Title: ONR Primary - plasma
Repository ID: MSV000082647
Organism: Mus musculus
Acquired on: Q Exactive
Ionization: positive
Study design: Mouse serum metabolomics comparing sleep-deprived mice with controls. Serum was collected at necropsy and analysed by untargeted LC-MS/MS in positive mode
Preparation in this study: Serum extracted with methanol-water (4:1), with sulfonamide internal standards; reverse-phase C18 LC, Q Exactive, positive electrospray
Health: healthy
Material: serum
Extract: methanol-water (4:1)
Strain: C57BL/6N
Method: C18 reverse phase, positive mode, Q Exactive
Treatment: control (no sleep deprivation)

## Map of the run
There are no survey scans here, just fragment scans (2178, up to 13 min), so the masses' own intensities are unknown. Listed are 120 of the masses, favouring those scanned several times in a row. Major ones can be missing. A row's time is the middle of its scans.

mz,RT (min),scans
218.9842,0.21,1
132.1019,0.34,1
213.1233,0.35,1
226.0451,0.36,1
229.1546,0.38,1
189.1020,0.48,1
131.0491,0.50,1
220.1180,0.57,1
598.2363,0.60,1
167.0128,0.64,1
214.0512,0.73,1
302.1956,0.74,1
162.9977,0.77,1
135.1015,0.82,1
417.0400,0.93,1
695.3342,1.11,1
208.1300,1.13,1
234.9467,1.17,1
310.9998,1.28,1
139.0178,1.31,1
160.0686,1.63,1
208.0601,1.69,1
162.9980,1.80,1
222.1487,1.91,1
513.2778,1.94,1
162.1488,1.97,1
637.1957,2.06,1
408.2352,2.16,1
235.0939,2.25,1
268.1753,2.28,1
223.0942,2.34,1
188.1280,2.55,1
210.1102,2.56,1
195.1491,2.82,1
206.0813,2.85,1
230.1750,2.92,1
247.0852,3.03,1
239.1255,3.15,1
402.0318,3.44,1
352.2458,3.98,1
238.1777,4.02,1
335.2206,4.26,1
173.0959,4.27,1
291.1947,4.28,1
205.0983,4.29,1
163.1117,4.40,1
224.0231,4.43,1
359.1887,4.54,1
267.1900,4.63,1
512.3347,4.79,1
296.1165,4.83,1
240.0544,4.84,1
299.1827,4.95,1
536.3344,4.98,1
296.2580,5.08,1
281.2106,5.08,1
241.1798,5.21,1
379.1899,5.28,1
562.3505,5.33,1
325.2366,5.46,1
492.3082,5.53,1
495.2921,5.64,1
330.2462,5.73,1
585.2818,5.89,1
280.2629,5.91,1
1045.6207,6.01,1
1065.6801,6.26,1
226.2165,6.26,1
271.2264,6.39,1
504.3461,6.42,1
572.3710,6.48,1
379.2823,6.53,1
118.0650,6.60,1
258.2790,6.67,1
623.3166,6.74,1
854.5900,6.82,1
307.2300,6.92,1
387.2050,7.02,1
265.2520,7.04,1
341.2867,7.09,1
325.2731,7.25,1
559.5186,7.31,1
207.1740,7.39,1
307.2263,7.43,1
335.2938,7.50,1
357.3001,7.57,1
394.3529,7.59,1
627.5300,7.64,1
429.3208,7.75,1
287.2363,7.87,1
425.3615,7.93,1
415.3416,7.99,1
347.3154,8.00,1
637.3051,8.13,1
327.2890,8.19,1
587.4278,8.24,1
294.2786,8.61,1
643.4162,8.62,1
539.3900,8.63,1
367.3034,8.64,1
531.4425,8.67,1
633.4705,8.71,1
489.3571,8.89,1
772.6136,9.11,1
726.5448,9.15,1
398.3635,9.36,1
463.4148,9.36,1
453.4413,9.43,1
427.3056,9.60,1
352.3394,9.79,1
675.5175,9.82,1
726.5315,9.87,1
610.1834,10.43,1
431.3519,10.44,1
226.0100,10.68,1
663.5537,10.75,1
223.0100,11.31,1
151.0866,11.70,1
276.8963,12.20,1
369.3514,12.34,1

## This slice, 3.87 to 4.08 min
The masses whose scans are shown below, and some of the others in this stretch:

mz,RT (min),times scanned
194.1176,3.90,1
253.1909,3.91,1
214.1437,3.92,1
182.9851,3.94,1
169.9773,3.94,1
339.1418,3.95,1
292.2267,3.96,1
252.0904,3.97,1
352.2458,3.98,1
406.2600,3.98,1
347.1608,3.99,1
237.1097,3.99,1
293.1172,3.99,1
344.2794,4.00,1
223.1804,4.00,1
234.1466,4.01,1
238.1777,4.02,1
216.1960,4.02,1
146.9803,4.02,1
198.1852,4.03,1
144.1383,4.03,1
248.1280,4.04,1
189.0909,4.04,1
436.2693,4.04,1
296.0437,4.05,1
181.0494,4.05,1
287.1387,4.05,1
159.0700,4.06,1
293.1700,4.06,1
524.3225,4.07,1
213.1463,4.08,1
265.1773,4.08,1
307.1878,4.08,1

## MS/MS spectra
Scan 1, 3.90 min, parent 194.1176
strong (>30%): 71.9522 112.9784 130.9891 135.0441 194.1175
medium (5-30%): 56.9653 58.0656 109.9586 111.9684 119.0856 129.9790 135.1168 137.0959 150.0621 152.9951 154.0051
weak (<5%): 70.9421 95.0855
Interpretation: Peaks explained: 135.1168 C10H15+, 135.0441 C8H7O2+, 119.0856 C9H11+, 58.0656 C3H8N+. Ion C11H16NO2+, likely [M]+ of C11H16NO2; structure open. Much of the strong signal is not assigned to this ion.

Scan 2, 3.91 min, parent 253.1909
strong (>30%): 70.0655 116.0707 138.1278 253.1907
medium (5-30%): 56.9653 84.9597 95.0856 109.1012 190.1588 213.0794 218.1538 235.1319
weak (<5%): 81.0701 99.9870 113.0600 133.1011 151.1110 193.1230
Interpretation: Ion formula probably C14H25N2O2+. (p = 0.74) Likely class: Carboxylic acids and derivatives.

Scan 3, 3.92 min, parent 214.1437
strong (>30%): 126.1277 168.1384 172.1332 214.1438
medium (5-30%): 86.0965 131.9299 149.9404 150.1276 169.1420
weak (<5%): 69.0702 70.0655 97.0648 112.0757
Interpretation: Ion C11H20NO3+, likely [M+H]+ of C11H19NO3; structure open. (p = 0.97). Likely class: Carboxylic acids and derivatives.
Candidates for C11H19NO3 [M+H]+, with the chance of each: 4-methyl-2-[[(Z)-4-oxopent-2-en-2-yl]amino]pentanoic acid, CC(=O)C=C(C)NC(CC(C)C)C(=O)O, p=0.30 | CCC(C)C(NC(C)=CC(C)=O)C(=O)O (in silico), p=0.03 | something else, p=0.67

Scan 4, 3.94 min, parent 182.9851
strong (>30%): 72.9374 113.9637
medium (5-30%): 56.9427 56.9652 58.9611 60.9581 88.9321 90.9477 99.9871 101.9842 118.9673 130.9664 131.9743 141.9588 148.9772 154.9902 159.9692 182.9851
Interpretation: Reads as inorganic or metal-containing ion. (p = 0.80)

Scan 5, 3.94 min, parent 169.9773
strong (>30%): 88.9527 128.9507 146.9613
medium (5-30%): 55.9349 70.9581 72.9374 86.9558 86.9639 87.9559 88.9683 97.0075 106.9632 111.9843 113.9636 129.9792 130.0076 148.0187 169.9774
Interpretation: Reads as inorganic or metal-containing ion. (p = 0.80)

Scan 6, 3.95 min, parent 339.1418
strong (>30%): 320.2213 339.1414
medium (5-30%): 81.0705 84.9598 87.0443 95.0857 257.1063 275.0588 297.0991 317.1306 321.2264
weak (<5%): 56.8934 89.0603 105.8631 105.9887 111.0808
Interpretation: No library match. Formula: undetermined. By mass alone: 111.0808 C7H11O+, 95.0857 C7H11+, 89.0603 C4H9O2+, 87.0443 C4H7O2+, 81.0705 C6H9+.

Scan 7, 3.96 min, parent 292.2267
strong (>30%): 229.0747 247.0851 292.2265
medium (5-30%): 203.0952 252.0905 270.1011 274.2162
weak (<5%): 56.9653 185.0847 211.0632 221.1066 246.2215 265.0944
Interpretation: Ion formula probably C18H30NO2+. This scan alone may not settle the call. Much of the strong signal is not assigned to this ion.

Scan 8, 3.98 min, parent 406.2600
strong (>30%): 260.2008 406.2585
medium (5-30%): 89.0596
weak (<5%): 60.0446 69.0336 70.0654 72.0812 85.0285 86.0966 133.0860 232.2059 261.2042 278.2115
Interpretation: Ion formula probably C23H36NO5+. This scan alone may not settle the call. (p = 0.69)

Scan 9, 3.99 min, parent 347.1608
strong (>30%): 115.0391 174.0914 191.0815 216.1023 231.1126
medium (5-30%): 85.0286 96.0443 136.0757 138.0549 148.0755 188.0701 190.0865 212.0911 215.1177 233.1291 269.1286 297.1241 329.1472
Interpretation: Ion formula probably C18H23N2O5+. (p = 0.75)

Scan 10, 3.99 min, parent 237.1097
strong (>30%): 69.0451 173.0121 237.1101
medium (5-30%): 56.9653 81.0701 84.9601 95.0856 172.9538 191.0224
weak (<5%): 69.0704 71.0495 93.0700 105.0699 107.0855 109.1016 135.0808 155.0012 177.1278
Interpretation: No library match. Formula: undetermined. By mass alone: 95.0856 C7H11+, 93.0700 C7H9+, 81.0701 C6H9+, 71.0495 C4H7O+, 69.0451 C3H5N2+.

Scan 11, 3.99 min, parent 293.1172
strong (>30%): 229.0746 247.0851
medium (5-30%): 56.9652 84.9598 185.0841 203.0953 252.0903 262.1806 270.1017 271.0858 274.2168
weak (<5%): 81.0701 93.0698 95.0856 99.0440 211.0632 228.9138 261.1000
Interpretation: Ion formula probably C19H17O3+. The call may need more than this one scan. Much of the strong signal is not assigned to this ion.

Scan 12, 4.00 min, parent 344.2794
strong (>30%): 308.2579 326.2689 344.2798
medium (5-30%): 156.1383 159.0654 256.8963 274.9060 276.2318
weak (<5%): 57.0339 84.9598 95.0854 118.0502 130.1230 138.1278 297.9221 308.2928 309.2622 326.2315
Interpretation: Assigned product ions: 326.2689 C19H36NO3+, 308.2579 C19H34NO2+, 159.0654 C7H11O4+. The ion is C19H38NO4+. (p = 1.00)

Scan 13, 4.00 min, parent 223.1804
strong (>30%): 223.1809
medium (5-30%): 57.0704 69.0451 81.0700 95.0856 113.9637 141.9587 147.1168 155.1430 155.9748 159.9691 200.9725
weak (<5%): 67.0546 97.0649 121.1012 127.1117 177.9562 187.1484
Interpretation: Peaks explained: 147.1168 C11H15+, 69.0451 C3H5N2+, 57.0704 C4H9+. [M+H]+ of C13H22N2O; best candidate, uncertain: 1-imidazol-1-yldecan-3-one, CCCCCCCC(=O)CCn1ccnc1. (p = 0.66).
Candidates for C13H22N2O [M+H]+, with the chance of each: 1-imidazol-1-yldecan-3-one, CCCCCCCC(=O)CCn1ccnc1, p=0.66 | something else, p=0.34

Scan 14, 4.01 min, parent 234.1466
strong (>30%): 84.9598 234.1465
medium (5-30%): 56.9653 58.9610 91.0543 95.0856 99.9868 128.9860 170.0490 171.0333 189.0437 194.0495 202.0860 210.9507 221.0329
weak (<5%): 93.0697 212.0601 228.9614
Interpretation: The ion is C12H21NNaO2+. This ion alone may not settle the call. Much of the strong signal is not assigned to this ion.

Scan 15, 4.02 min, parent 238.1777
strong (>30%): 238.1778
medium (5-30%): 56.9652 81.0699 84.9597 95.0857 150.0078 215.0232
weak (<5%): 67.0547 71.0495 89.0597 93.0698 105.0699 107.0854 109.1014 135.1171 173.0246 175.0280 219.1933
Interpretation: The ion is C12H25NNaO2+. This ion alone may not settle the call. (p = 0.98)

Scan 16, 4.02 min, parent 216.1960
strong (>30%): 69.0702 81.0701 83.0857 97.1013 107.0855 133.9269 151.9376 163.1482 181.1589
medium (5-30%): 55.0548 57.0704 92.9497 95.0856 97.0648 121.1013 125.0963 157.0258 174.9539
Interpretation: The ion is C12H26NO2+. (p = 1.00)

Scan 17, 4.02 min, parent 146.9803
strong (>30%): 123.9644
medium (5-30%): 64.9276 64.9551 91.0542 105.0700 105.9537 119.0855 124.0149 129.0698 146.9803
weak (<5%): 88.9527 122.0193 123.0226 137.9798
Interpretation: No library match. Formula: undetermined.

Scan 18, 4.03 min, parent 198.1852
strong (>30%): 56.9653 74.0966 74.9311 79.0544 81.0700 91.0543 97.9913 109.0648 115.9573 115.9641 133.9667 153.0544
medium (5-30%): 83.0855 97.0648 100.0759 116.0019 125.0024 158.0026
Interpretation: Ion formula probably C12H24NO+. Much of the strong signal is not assigned to this ion.

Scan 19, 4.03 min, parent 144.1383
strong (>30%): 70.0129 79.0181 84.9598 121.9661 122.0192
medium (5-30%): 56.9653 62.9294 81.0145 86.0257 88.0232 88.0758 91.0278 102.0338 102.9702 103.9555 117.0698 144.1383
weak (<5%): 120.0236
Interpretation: Ion C8H18NO+, likely [M+H]+ of C8H17NO; structure open. Much of the strong signal is not assigned to this ion.

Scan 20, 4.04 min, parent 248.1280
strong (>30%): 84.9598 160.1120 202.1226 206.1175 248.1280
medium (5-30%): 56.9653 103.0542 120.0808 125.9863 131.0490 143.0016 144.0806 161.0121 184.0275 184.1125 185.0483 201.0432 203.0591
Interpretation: Assigned product ions: 206.1175 C12H16NO2+, 202.1226 C13H16NO+, 160.1120 C11H14N+. Ion C14H18NO3+, likely [M+H]+ of C14H17NO3; structure open. (p = 0.92). Likely class: Carboxylic acids and derivatives.
Candidates for C14H17NO3 [M+H]+, with the chance of each: 2-(4-oxopent-2-en-2-ylamino)-3-phenylpropanoic acid, CC(=O)C=C(C)NC(Cc1ccccc1)C(=O)O, p=0.44 | something else, p=0.56

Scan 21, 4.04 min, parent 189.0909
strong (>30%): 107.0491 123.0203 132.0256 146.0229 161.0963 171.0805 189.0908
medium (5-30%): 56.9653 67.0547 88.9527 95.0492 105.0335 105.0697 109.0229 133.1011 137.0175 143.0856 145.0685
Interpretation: The ion is C12H13O2+. (p = 1.00)

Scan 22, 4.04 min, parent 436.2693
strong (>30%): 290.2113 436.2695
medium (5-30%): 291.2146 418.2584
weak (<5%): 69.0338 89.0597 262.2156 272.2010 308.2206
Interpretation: Assigned ions: 418.2584 C24H36NO5+, 290.2113 C18H28NO2+. The ion is C24H38NO6+. (p = 0.91)

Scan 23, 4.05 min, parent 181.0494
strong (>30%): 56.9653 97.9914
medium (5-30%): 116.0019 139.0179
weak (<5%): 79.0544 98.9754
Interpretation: Ion formula probably C9H9O4+. The call may need more than this one scan. Much of the strong signal is not assigned to this ion.

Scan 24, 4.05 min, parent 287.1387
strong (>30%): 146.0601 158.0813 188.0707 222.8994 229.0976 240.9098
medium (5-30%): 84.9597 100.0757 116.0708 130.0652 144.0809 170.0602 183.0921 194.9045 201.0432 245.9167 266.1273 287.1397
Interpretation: Assigned product ions: 229.0976 C13H13N2O2+, 188.0707 C11H10NO2+, 158.0813 C7H12NO3+, 146.0601 C9H8NO+. Ion C16H19N2O3+, likely [M+H]+ of C16H18N2O3; structure open. (p = 0.95).
Candidates for C16H18N2O3 [M+H]+, with the chance of each: CC(=O)C=C(C)NC(Cc1c[nH]c2ccccc12)C(=O)O, p=0.49 | something else, p=0.51

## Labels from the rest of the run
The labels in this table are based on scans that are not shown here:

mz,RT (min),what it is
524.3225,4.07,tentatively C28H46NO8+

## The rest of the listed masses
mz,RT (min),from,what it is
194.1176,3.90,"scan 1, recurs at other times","probably C11H16NO2 [M]+ (the spectrum may be mixed) (perhaps background, or a peak's tail)"
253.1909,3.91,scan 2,tentatively C14H25N2O2+
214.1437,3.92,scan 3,probably C11H19NO3 [M+H]+
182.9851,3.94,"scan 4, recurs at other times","probably an inorganic or metal-containing ion (perhaps background, or a peak's tail)"
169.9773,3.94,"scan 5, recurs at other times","probably an inorganic or metal-containing ion (perhaps background, or a peak's tail)"
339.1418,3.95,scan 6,unassigned
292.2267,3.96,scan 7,tentatively C18H30NO2+ (the spectrum may be mixed)
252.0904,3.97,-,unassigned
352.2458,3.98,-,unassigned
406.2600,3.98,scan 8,tentatively C23H36NO5+
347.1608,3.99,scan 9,tentatively C18H23N2O5+
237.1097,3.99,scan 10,unassigned
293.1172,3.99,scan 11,tentatively C19H17O3+ (the spectrum may be mixed)
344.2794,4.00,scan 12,C19H38NO4+
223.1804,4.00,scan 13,"tentatively 1-imidazol-1-yldecan-3-one, C13H22N2O [M+H]+"
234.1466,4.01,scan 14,probably C12H21NNaO2+ (the spectrum may be mixed)
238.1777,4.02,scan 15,probably C12H25NNaO2+
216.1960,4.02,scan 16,C12H26NO2+
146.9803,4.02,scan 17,unassigned
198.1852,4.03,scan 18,tentatively C12H24NO+ (the spectrum may be mixed)
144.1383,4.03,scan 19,probably C8H17NO [M+H]+ (the spectrum may be mixed)
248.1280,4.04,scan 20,probably C14H17NO3 [M+H]+
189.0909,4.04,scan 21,C12H13O2+
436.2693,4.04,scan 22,C24H38NO6+
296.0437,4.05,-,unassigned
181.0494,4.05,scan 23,tentatively C9H9O4+ (the spectrum may be mixed)
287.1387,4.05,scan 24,probably C16H18N2O3 [M+H]+
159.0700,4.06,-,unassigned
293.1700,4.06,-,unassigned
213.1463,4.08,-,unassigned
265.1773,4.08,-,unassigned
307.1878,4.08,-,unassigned